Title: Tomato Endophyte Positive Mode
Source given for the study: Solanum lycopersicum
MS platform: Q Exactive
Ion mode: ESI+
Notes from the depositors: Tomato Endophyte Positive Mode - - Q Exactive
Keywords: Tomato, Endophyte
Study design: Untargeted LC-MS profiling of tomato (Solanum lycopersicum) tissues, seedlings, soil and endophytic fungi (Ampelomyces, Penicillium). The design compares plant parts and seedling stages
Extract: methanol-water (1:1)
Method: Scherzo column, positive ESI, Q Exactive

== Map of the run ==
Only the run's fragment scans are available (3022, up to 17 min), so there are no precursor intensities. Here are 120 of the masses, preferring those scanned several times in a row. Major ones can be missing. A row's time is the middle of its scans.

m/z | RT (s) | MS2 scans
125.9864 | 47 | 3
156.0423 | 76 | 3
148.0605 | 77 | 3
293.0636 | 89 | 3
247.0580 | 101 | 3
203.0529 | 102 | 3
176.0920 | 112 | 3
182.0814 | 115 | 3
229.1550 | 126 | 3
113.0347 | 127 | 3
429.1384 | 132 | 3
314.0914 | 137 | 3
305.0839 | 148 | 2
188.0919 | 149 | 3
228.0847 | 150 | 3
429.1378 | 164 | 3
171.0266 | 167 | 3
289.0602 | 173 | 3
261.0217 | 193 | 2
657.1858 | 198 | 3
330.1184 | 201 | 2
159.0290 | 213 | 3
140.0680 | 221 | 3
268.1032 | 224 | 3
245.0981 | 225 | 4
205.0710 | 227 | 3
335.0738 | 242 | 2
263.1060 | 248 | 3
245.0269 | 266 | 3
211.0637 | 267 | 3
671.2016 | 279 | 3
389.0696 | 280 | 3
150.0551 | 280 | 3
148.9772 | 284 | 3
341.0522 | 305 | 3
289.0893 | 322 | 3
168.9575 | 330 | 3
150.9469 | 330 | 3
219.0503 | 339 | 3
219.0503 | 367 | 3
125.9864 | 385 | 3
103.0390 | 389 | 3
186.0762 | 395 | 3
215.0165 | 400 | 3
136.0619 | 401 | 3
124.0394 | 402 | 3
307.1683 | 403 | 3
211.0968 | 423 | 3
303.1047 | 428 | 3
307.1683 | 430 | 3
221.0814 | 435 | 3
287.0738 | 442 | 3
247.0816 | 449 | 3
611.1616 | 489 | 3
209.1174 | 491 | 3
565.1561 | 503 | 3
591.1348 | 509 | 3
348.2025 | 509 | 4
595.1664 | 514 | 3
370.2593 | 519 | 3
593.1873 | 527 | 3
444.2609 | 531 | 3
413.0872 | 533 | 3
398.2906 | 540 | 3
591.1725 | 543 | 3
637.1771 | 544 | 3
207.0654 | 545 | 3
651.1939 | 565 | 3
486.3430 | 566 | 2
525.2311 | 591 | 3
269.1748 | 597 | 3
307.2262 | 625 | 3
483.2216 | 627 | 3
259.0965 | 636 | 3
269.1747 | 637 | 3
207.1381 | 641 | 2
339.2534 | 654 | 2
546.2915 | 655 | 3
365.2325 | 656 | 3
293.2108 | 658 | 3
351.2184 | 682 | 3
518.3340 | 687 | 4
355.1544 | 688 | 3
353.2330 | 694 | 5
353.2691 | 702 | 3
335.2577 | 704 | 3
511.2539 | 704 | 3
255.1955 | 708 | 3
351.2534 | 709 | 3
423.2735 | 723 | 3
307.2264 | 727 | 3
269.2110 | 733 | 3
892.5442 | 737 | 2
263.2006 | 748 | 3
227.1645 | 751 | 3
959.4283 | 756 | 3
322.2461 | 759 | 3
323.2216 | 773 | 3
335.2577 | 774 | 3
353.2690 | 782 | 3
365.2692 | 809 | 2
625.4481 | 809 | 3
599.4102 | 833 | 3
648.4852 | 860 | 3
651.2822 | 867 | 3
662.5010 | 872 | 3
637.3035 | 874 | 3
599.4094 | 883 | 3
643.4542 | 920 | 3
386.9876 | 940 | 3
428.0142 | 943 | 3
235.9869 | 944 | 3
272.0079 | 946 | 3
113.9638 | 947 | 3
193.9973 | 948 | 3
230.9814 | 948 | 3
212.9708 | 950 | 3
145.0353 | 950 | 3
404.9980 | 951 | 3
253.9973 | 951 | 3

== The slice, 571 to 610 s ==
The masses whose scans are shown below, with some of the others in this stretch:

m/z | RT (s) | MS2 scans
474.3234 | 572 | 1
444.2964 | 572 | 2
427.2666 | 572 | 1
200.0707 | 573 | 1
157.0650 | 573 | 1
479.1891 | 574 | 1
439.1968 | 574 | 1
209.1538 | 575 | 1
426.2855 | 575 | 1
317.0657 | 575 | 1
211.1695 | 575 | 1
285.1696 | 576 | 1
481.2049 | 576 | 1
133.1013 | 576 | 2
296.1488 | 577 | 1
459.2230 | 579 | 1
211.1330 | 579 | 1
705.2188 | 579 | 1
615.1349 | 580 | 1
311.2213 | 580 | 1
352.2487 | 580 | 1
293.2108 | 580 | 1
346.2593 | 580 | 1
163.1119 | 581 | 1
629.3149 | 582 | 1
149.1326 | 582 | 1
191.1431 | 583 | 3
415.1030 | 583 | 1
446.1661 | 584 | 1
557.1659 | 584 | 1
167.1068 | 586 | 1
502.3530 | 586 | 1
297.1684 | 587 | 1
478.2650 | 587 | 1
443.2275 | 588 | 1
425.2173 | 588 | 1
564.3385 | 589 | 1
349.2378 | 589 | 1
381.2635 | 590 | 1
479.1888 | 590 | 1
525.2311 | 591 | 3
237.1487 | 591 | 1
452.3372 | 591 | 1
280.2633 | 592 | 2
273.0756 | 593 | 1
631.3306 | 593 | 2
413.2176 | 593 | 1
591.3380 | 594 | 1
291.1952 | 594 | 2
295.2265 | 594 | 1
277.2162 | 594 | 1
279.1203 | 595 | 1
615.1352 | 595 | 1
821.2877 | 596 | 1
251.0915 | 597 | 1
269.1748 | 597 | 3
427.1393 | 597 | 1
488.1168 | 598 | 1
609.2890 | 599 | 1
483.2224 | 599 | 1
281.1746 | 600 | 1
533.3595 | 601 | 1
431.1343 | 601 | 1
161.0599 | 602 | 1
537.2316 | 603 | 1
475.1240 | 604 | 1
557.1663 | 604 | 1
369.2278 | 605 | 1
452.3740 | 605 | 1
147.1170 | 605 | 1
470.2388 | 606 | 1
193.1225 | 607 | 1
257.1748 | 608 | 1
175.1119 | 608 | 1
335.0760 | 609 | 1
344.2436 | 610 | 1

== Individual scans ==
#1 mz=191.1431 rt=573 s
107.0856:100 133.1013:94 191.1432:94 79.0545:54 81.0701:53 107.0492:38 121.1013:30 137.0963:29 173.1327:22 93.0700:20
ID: Composition C13H19O+; not identified further. (p = 1.00).
Annotated peaks: 79.0545 C6H7+ (loss of C7H12O) | 81.0701 C6H9+ (loss of C7H10O) | 93.0700 C7H9+ (loss of C6H10O) | 107.0492 C7H7O+ (loss of C6H12) | 107.0856 C8H11+ (loss of C5H8O) | 121.1013 C9H13+ (loss of C4H6O) | 133.1013 C10H13+ (loss of C3H6O) | 137.0963 C9H13O+ (loss of C4H6) | 173.1327 C13H17+ (loss of H2O) | 191.1432 precursor

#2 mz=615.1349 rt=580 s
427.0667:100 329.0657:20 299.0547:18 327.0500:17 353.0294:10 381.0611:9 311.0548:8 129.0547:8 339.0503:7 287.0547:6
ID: Tentative composition C29H27O15+. (p = 0.83).
Annotated peaks: 129.0547 C6H9O3+ | 287.0547 C15H11O6+ | 299.0547 C16H11O6+ | 311.0548 C17H11O6+ | 327.0500 C17H11O7+ | 329.0657 C17H13O7+ | 339.0503 C18H11O7+ | 381.0611 C20H13O8+ | 427.0667 C21H15O10+ (loss of C8H12O5)

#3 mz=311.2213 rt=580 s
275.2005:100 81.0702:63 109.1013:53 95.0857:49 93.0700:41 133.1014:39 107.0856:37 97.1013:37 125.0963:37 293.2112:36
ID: Composition C18H31O4+; not identified further. (p = 1.00).
Annotated peaks: 81.0702 C6H9+ | 93.0700 C7H9+ | 95.0857 C7H11+ | 97.1013 C7H13+ | 107.0856 C8H11+ | 109.1013 C8H13+ | 125.0963 C8H13O+ (loss of C10H18O3) | 133.1014 C10H13+ (loss of C8H18O4) | 275.2005 C18H27O2+ (loss of 2 H2O) | 293.2112 C18H29O3+ (loss of H2O)

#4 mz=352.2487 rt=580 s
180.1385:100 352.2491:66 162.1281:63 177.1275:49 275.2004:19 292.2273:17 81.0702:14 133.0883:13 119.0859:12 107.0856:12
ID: Tentative composition C20H34NO4+. (p = 0.78).
Annotated peaks: 81.0702 C6H9+ | 107.0856 C8H11+ | 119.0859 C9H11+ | 162.1281 C11H16N+ (loss of C9H18O4) | 177.1275 C12H17O+ (loss of C8H17NO3) | 180.1385 C11H18NO+ (loss of C9H16O3) | 275.2004 C18H27O2+ (loss of C2H7NO2) | 292.2273 C18H30NO2+ (loss of C2H4O2) | 352.2491 precursor

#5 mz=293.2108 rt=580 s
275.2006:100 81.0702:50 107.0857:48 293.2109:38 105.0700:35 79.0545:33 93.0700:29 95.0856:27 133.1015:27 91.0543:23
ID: Composition C18H29O3+; not identified further. (p = 1.00).
Annotated peaks: 79.0545 C6H7+ | 81.0702 C6H9+ | 91.0543 C7H7+ | 93.0700 C7H9+ | 95.0856 C7H11+ (loss of C11H18O3) | 105.0700 C8H9+ (loss of C10H20O3) | 107.0857 C8H11+ (loss of C10H18O3) | 133.1015 C10H13+ (loss of C8H16O3) | 275.2006 C18H27O2+ (loss of H2O) | 293.2109 precursor

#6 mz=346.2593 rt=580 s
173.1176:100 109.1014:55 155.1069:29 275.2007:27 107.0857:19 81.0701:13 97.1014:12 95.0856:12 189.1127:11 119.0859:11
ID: Likely formula C18H32O5 ([M+NH4]+, ion C18H36NO5+). (p = 0.97).
Annotated peaks: 81.0701 C6H9+ | 95.0856 C7H11+ | 97.1014 C7H13+ | 107.0857 C8H11+ | 109.1014 C8H13+ | 119.0859 C9H11+ | 155.1069 C9H15O2+ (loss of C9H21NO3) | 173.1176 C9H17O3+ (loss of C9H19NO2) | 189.1127 C9H17O4+ (loss of C9H19NO) | 275.2007 C18H27O2+

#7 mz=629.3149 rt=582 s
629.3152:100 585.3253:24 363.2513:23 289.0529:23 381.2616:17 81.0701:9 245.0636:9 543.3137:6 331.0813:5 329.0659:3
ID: Tentative composition C29H50NaO13+. A better scan would help confirm this. (p = 0.72).
Annotated peaks: 81.0701 C6H9+ | 245.0636 C8H14NaO7+ | 289.0529 C9H14NaO9+ | 329.0659 C17H13O7+ | 331.0813 C17H15O7+ | 363.2513 C20H36NaO4+ | 381.2616 C20H38NaO5+ | 543.3137 C26H48NaO10+ (loss of C3H2O3) | 585.3253 C28H50NaO11+ (loss of CO2) | 629.3152 precursor

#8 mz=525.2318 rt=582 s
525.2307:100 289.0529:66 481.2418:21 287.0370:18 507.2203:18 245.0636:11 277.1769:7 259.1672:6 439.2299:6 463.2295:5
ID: Likely formula C24H38O11 ([M+Na]+, ion C24H38NaO11+). (p = 0.91).
Annotated peaks: 245.0636 C8H14NaO7+ | 259.1672 C15H24NaO2+ | 277.1769 C15H26NaO3+ | 287.0370 C9H12NaO9+ | 289.0529 C9H14NaO9+ | 439.2299 C21H36NaO8+ (loss of C3H2O3) | 463.2295 C23H36NaO8+ (loss of CH2O3) | 481.2418 C23H38NaO9+ (loss of CO2) | 507.2203 C24H36NaO10+ (loss of H2O) | 525.2307 precursor

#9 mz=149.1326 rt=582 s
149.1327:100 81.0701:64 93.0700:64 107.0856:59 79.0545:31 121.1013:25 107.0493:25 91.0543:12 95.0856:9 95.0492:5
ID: Composition C11H17+; not identified further. (p = 1.00).
Annotated peaks: 79.0545 C6H7+ (loss of C5H10) | 81.0701 C6H9+ (loss of C5H8) | 91.0543 C7H7+ (loss of C4H10) | 93.0700 C7H9+ (loss of C4H8) | 95.0856 C7H11+ (loss of C4H6) | 107.0856 C8H11+ (loss of C3H6) | 121.1013 C9H13+ (loss of C2H4) | 149.1327 precursor

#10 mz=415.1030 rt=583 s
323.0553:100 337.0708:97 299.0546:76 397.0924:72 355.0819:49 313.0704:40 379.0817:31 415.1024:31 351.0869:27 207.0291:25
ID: Likely formula C21H18O9 ([M+H]+, ion C21H19O9+). (p = 0.74).
Annotated peaks: 207.0291 C10H7O5+ | 299.0546 C16H11O6+ (loss of C5H8O3) | 313.0704 C17H13O6+ (loss of C4H6O3) | 323.0553 C18H11O6+ (loss of C3H8O3) | 337.0708 C19H13O6+ (loss of C2H6O3) | 351.0869 C20H15O6+ (loss of CH2O2 + H2O) | 355.0819 C19H15O7+ (loss of C2H4O2) | 379.0817 C21H15O7+ (loss of 2 H2O) | 397.0924 C21H17O8+ (loss of H2O) | 415.1024 precursor

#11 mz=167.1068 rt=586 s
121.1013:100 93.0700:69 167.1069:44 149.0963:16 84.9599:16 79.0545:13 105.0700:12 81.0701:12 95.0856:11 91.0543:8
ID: Composition C10H15O2+; not identified further. (p = 1.00).
Annotated peaks: 79.0545 C6H7+ (loss of C4H8O2) | 81.0701 C6H9+ (loss of C4H6O2) | 91.0543 C7H7+ (loss of C3H8O2) | 93.0700 C7H9+ (loss of C3H6O2) | 95.0856 C7H11+ (loss of C3H4O2) | 105.0700 C8H9+ (loss of C2H6O2) | 121.1013 C9H13+ (loss of CH2O2) | 149.0963 C10H13O+ (loss of H2O) | 167.1069 precursor

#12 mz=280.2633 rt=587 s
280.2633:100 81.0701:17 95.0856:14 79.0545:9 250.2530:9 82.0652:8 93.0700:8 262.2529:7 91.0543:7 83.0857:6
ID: Composition C18H34NO+; not identified further. (p = 0.98).
Annotated peaks: 79.0545 C6H7+ | 81.0701 C6H9+ (loss of C12H25NO) | 82.0652 C5H8N+ (loss of C13H26O) | 83.0857 C6H11+ (loss of C12H23NO) | 91.0543 C7H7+ | 93.0700 C7H9+ (loss of C11H25NO) | 95.0856 C7H11+ (loss of C11H23NO) | 250.2530 C17H32N+ (loss of CH2O) | 262.2529 C18H32N+ (loss of H2O) | 280.2633 precursor

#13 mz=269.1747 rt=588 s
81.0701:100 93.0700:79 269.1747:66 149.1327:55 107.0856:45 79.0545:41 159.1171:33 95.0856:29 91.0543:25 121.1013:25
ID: Composition C15H25O4+; not identified further. (p = 1.00).
Annotated peaks: 79.0545 C6H7+ (loss of C9H18O4) | 81.0701 C6H9+ (loss of C9H16O4) | 91.0543 C7H7+ (loss of C8H18O4) | 93.0700 C7H9+ (loss of C8H16O4) | 95.0856 C7H11+ (loss of C8H14O4) | 107.0856 C8H11+ (loss of C7H14O4) | 121.1013 C9H13+ (loss of C6H12O4) | 149.1327 C11H17+ (loss of C4H8O4) | 159.1171 C12H15+ | 269.1747 precursor

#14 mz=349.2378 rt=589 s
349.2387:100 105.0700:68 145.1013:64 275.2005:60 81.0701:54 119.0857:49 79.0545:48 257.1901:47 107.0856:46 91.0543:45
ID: Composition C21H33O4+; not identified further. (p = 1.00).
Annotated peaks: 79.0545 C6H7+ | 81.0701 C6H9+ | 91.0543 C7H7+ | 105.0700 C8H9+ | 107.0856 C8H11+ | 119.0857 C9H11+ | 145.1013 C11H13+ | 257.1901 C18H25O+ (loss of C3H8O3) | 275.2005 C18H27O2+ (loss of C3H6O2) | 349.2387 precursor

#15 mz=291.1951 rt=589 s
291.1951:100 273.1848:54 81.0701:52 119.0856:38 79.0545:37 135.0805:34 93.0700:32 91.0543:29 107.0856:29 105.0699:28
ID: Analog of 8-[3-oxo-2-[(E)-pent-2-enyl]cyclopenten-1-yl]octanoic acid (CCC=CCC1=C(CCCCCCCC(=O)O)CCC1=O); mass difference -2.0157, -H2. Formula C18H26O3, [M+H]+. Reads as two fewer hydrogens (one more ring or double bond). The link is tentative.
Annotated peaks: 79.0545 C6H7+ | 81.0701 C6H9+ | 91.0543 C7H7+ | 93.0700 C7H9+ (loss of C11H18O3) | 105.0699 C8H9+ (loss of C10H18O3) | 107.0856 C8H11+ (loss of C10H16O3) | 119.0856 C9H11+ (loss of C9H16O3) | 135.0805 C9H11O+ (loss of C9H16O2) | 273.1848 C18H25O2+ (loss of H2O) | 291.1951 precursor

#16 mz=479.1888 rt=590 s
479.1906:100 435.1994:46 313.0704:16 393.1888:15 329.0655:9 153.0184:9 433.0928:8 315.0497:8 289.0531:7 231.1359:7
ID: Likely formula C22H32O10 ([M+Na]+, ion C22H32NaO10+). (p = 0.99).
Annotated peaks: 153.0184 C7H5O4+ | 231.1359 C13H20NaO2+ | 289.0531 C9H14NaO9+ (loss of C13H18O) | 393.1888 C19H30NaO7+ (loss of C3H2O3) | 435.1994 C21H32NaO8+ (loss of CO2) | 479.1906 precursor

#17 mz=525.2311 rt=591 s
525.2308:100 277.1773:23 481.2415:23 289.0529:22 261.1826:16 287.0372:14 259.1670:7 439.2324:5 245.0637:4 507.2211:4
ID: Likely formula C24H38O11 ([M+Na]+, ion C24H38NaO11+). (p = 0.88).
Annotated peaks: 245.0637 C8H14NaO7+ | 259.1670 C15H24NaO2+ | 261.1826 C15H26NaO2+ | 277.1773 C15H26NaO3+ | 287.0372 C9H12NaO9+ | 289.0529 C9H14NaO9+ | 481.2415 C23H38NaO9+ (loss of CO2) | 507.2211 C24H36NaO10+ (loss of H2O) | 525.2308 precursor

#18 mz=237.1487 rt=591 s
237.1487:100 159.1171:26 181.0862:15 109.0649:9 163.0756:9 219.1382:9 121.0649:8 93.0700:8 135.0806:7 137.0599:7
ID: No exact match. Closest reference: 5-(6-Methyl-6-hydroxyheptyl)furan-2(5H)-one, CC(C)(O)CCCCCC1C=CC(=O)O1 ([M+H-H2O]+ 195.1380), shifted by +42.0106 (+C2H2O). That gives C14H21O3+. The link is tentative.
Annotated peaks: 93.0700 C7H9+ (loss of C7H12O3) | 109.0649 C7H9O+ (loss of C7H12O2) | 121.0649 C8H9O+ (loss of C6H12O2) | 135.0806 C9H11O+ (loss of C5H10O2) | 137.0599 C8H9O2+ (loss of C6H12O) | 159.1171 C12H15+ (loss of C2H6O3) | 163.0756 C10H11O2+ (loss of C4H10O) | 181.0862 C10H13O3+ (loss of C4H8) | 219.1382 C14H19O2+ (loss of H2O) | 237.1487 precursor

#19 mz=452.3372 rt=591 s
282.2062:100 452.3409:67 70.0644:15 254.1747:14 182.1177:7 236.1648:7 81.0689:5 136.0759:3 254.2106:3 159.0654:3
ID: Formula candidates: C26H46NO5+ 0.68. Assuming C26H46NO5+: fragments: 282.2062 C16H28NO3+, 254.1747 C14H24NO3+, 236.1648 C14H22NO2+, 182.1177 C10H16NO2+, 70.0644 C4H8N+.

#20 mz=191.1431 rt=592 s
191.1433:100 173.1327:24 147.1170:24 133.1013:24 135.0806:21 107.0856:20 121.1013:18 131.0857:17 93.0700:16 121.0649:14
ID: Composition C13H19O+; not identified further. (p = 1.00).
Annotated peaks: 93.0700 C7H9+ (loss of C6H10O) | 107.0856 C8H11+ (loss of C5H8O) | 121.0649 C8H9O+ (loss of C5H10) | 121.1013 C9H13+ (loss of C4H6O) | 131.0857 C10H11+ (loss of C3H8O) | 133.1013 C10H13+ (loss of C3H6O) | 135.0806 C9H11O+ (loss of C4H8) | 147.1170 C11H15+ (loss of C2H4O) | 173.1327 C13H17+ (loss of H2O) | 191.1433 precursor

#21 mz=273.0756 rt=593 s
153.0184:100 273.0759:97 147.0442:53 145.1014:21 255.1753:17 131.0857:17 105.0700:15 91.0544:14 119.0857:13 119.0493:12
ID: [M+H]+ of C15H12O5; probably naringenin, O=C1CC(c2ccc(O)cc2)Oc2cc(O)cc(O)c21 or a near isomer. (p = 0.81).
Annotated peaks: 91.0544 C7H7+ (loss of C8H6O5) | 105.0700 C8H9+ (loss of C7H4O5) | 119.0493 C8H7O+ (loss of C7H6O4) | 147.0442 C9H7O2+ (loss of C6H6O3) | 153.0184 C7H5O4+ (loss of C8H8O) | 273.0759 precursor
Candidates for C15H12O5 [M+H]+, with the chance of each: naringenin, O=C1CC(c2ccc(O)cc2)Oc2cc(O)cc(O)c21: 0.44 | Naringenin chalcone, O=C(C=Cc1ccc(O)cc1)c1c(O)cc(O)cc1O: 0.29 | other: 0.27

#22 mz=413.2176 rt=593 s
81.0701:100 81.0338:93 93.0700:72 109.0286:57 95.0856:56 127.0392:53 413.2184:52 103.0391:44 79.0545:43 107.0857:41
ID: Composition C21H33O8+; not identified further. (p = 0.96).
Annotated peaks: 79.0545 C6H7+ | 81.0338 C5H5O+ | 81.0701 C6H9+ | 93.0700 C7H9+ | 95.0856 C7H11+ | 103.0391 C4H7O3+ | 107.0857 C8H11+ | 109.0286 C6H5O2+ | 127.0392 C6H7O3+ | 413.2184 precursor

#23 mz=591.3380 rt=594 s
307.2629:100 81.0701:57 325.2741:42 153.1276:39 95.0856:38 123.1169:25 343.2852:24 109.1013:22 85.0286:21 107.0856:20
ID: Formula candidates: C29H51O12+ 0.72. Top candidate: [M+H]+ of C29H50O12. Assuming C29H51O12+: fragment formulas: 343.2852 C20H39O4+, 325.2741 C20H37O3+, 307.2629 C20H35O2+, 153.1276 C10H17O+, 123.1169 C9H15+, 109.1013 C8H13+, 107.0856 C8H11+, 95.0856 C7H11+, 85.0286 C4H5O2+, 81.0701 C6H9+.

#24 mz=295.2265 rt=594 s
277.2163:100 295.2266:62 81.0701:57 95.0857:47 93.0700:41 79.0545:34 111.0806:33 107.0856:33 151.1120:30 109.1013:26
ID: Composition C18H31O3+; not identified further. (p = 1.00).
Annotated peaks: 79.0545 C6H7+ | 81.0701 C6H9+ | 93.0700 C7H9+ | 95.0857 C7H11+ | 107.0856 C8H11+ (loss of C10H20O3) | 109.1013 C8H13+ (loss of C10H18O3) | 111.0806 C7H11O+ (loss of C11H20O2) | 151.1120 C10H15O+ (loss of C8H16O2) | 277.2163 C18H29O2+ (loss of H2O) | 295.2266 precursor

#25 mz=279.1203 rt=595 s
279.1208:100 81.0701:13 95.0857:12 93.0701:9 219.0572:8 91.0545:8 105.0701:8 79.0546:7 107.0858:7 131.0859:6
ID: Composition C13H20NaO5+; not identified further. Another ion of the same compound would help confirm this. (p = 0.98).
Annotated peaks: 79.0546 C6H7+ | 81.0701 C6H9+ (loss of C7H11NaO5) | 91.0545 C7H7+ (loss of C6H13NaO5) | 93.0701 C7H9+ (loss of C6H11NaO5) | 95.0857 C7H11+ (loss of C6H9NaO5) | 105.0701 C8H9+ (loss of C5H11NaO5) | 107.0858 C8H11+ (loss of C5H9NaO5) | 131.0859 C10H11+ | 279.1208 precursor

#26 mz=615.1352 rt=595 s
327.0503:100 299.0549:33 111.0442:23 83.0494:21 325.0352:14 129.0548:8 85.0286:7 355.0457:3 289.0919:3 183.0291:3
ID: Composition C29H27O15+; not identified further. (p = 0.97).
Annotated peaks: 83.0494 C5H7O+ | 85.0286 C4H5O2+ | 111.0442 C6H7O2+ | 129.0548 C6H9O3+ | 299.0549 C16H11O6+ | 325.0352 C17H9O7+ | 327.0503 C17H11O7+

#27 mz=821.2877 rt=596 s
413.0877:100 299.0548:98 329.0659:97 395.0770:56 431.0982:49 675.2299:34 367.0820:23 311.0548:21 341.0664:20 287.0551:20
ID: Tentative composition C39H49O19+. (p = 0.63).
Annotated peaks: 287.0551 C15H11O6+ | 299.0548 C16H11O6+ | 311.0548 C17H11O6+ | 329.0659 C17H13O7+ | 341.0664 C18H13O7+ | 367.0820 C20H15O7+ | 395.0770 C21H15O8+ | 413.0877 C21H17O9+ | 431.0982 C21H19O10+ | 675.2299 C33H39O15+ (loss of C6H10O4)

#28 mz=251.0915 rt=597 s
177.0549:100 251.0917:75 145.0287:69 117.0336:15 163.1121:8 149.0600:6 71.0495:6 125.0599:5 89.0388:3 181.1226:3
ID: Composition C13H15O5+; not identified further. (p = 1.00). Class: Cinnamic acids and derivatives.
Annotated peaks: 71.0495 C4H7O+ (loss of C9H8O4) | 117.0336 C8H5O+ (loss of C5H10O4) | 125.0599 C7H9O2+ (loss of C6H6O3) | 145.0287 C9H5O2+ (loss of C4H10O3) | 149.0600 C9H9O2+ (loss of C4H6O3) | 163.1121 C11H15O+ (loss of C2O4) | 177.0549 C10H9O3+ (loss of C3H6O2) | 251.0917 precursor
Candidates, with the chance of each: COc1cc(C=CC(=O)OCC2CO2)ccc1O as [M+H]+: 0.17 | 1-feruloyl-glycerol, COc1cc(C=CC(=O)OCC(O)CO)ccc1O as [M+H-H2O]+: 0.16 | other: 0.67

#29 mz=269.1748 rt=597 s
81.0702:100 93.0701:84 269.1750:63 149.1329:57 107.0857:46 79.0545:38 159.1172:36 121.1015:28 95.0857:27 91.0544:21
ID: Composition C15H25O4+; not identified further. (p = 1.00).
Annotated peaks: 79.0545 C6H7+ (loss of C9H18O4) | 81.0702 C6H9+ (loss of C9H16O4) | 91.0544 C7H7+ (loss of C8H18O4) | 93.0701 C7H9+ (loss of C8H16O4) | 95.0857 C7H11+ (loss of C8H14O4) | 107.0857 C8H11+ (loss of C7H14O4) | 121.1015 C9H13+ (loss of C6H12O4) | 149.1329 C11H17+ (loss of C4H8O4) | 159.1172 C12H15+ | 269.1750 precursor

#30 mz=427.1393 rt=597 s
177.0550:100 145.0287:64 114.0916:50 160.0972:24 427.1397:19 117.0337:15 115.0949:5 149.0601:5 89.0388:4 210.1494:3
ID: Composition C23H23O8+; not identified further. (p = 0.97). Class: Cinnamic acids and derivatives.
Annotated peaks: 117.0337 C8H5O+ | 145.0287 C9H5O2+ | 149.0601 C9H9O2+ | 177.0550 C10H9O3+ | 427.1397 precursor
Candidates for C23H24O9 [M+H-H2O]+, with the chance of each: Diferuloyl glycerol, COc1cc(C=CC(=O)OCC(O)COC(=O)C=Cc2ccc(O)c(OC)c2)ccc1O: 0.14 | 1,2-diferuloyl-glycerol, COc1cc(C=CC(=O)OCC(CO)OC(=O)C=Cc2ccc(O)c(OC)c2)ccc1O: 0.08 | other: 0.78

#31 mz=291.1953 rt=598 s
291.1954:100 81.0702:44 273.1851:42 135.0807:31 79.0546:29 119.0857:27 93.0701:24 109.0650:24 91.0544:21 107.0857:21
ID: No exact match. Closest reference: FA 18:2;O3 ([M+H-2H2O]+ 293.2111), shifted by -2.0157 (-H2). That gives C18H27O3+. Treat the relationship as a lead only.
Annotated peaks: 79.0546 C6H7+ | 81.0702 C6H9+ | 91.0544 C7H7+ | 93.0701 C7H9+ (loss of C11H18O3) | 107.0857 C8H11+ (loss of C10H16O3) | 109.0650 C7H9O+ (loss of C11H18O2) | 119.0857 C9H11+ (loss of C9H16O3) | 135.0807 C9H11O+ (loss of C9H16O2) | 273.1851 C18H25O2+ (loss of H2O) | 291.1954 precursor

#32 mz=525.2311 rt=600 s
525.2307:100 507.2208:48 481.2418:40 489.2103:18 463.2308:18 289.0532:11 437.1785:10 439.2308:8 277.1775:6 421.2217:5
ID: Likely formula C24H38O11 ([M+Na]+, ion C24H38NaO11+). (p = 0.97).
Annotated peaks: 277.1775 C15H26NaO3+ | 289.0532 C9H14NaO9+ | 437.1785 C20H30NaO9+ (loss of C4H8O2) | 439.2308 C21H36NaO8+ (loss of C3H2O3) | 463.2308 C23H36NaO8+ (loss of CH2O3) | 481.2418 C23H38NaO9+ (loss of CO2) | 507.2208 C24H36NaO10+ (loss of H2O) | 525.2307 precursor

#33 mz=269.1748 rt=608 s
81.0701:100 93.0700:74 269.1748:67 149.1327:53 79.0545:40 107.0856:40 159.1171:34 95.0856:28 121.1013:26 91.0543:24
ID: Composition C15H25O4+; not identified further. (p = 1.00).
Annotated peaks: 79.0545 C6H7+ (loss of C9H18O4) | 81.0701 C6H9+ (loss of C9H16O4) | 91.0543 C7H7+ (loss of C8H18O4) | 93.0700 C7H9+ (loss of C8H16O4) | 95.0856 C7H11+ (loss of C8H14O4) | 107.0856 C8H11+ (loss of C7H14O4) | 121.1013 C9H13+ (loss of C6H12O4) | 149.1327 C11H17+ (loss of C4H8O4) | 159.1171 C12H15+ | 269.1748 precursor

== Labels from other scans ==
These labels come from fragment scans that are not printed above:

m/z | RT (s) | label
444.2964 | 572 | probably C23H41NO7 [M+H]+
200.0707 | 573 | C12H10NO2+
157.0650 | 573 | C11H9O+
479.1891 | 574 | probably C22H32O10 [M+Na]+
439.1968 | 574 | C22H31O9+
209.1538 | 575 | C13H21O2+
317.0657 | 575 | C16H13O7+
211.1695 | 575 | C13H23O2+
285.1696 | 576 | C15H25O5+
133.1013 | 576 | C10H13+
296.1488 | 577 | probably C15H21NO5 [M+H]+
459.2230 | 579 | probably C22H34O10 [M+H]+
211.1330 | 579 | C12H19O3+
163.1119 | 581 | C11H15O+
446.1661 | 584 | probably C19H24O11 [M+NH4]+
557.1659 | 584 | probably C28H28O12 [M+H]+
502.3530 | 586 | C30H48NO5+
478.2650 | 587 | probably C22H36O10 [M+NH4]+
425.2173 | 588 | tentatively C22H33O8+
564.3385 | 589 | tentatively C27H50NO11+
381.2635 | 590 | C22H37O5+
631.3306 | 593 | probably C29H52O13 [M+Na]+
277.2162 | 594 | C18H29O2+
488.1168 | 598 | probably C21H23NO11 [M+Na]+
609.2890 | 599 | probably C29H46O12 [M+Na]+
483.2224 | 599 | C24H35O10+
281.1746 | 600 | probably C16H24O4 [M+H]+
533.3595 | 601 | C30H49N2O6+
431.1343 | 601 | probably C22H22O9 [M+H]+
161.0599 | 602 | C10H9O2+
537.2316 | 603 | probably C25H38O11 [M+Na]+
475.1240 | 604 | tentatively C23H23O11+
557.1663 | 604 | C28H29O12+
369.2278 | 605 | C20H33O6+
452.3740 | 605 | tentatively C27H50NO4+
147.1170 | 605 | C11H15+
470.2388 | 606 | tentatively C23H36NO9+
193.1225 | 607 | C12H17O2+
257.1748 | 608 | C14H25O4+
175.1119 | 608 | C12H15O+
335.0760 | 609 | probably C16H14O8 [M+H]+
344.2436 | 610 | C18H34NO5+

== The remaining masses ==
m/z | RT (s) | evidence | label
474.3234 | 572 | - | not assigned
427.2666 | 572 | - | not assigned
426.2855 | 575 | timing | probably [M+H-H2O]+ of the molecule that gives 444.2964 (C23H41NO7)
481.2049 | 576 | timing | probably [M+Na]+ of the molecule that gives 459.2230 (C22H34O10)
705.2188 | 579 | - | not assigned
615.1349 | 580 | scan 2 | tentatively C29H27O15+
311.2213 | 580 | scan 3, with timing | probably [M+H-H2O]+ of the molecule that gives 346.2593 (C18H32O5)
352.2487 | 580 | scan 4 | tentatively C20H34NO4+
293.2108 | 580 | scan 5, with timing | probably [M+H-2H2O]+ of the molecule that gives 346.2593 (C18H32O5)
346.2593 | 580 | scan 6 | probably C18H32O5 [M+NH4]+
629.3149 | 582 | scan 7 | tentatively C29H50NaO13+
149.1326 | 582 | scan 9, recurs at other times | C11H17+ (perhaps background, or a peak's tail)
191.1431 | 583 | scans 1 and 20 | C13H19O+
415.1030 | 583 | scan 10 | probably C21H18O9 [M+H]+
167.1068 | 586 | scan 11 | C10H15O2+
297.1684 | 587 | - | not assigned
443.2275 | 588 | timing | probably [M+H-H2O]+ of the molecule that gives 478.2650 (C22H36O10)
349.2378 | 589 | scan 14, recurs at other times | C21H33O4+ (perhaps background, or a peak's tail)
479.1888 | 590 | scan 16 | probably C22H32O10 [M+Na]+
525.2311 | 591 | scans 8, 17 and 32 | probably C24H38O11 [M+Na]+
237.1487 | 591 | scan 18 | C14H21O3+
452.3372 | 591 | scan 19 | not assigned
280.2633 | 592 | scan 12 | C18H34NO+
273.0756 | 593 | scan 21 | likely naringenin or an isomer, C15H12O5 [M+H]+
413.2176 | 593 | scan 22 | C21H33O8+
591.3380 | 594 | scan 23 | not assigned
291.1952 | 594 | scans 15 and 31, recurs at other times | probably C18H26O3 [M+H]+ (perhaps background, or a peak's tail)
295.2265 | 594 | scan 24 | C18H31O3+
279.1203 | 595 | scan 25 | probably C13H20NaO5+
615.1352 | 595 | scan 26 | C29H27O15+
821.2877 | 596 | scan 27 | tentatively C39H49O19+
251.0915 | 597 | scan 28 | C13H15O5+
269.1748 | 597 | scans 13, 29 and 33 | C15H25O4+
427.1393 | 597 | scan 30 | C23H23O8+

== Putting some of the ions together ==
- At 572 s, 2 masses probably come from one molecule, C23H41NO7: 444.2964 [M+H]+ and 426.2855 [M+H-H2O]+.
- At 579 s, 2 masses probably come from one molecule, C22H34O10: 459.2230 [M+H]+ and 481.2049 [M+Na]+.
- At 580 s, 3 masses probably come from one molecule, C18H32O5: 346.2593 [M+NH4]+, 311.2213 [M+H-H2O]+ and 293.2108 [M+H-2H2O]+.
- At 587 s, 2 masses probably come from one molecule, C22H36O10: 478.2650 [M+NH4]+ and 443.2275 [M+H-H2O]+.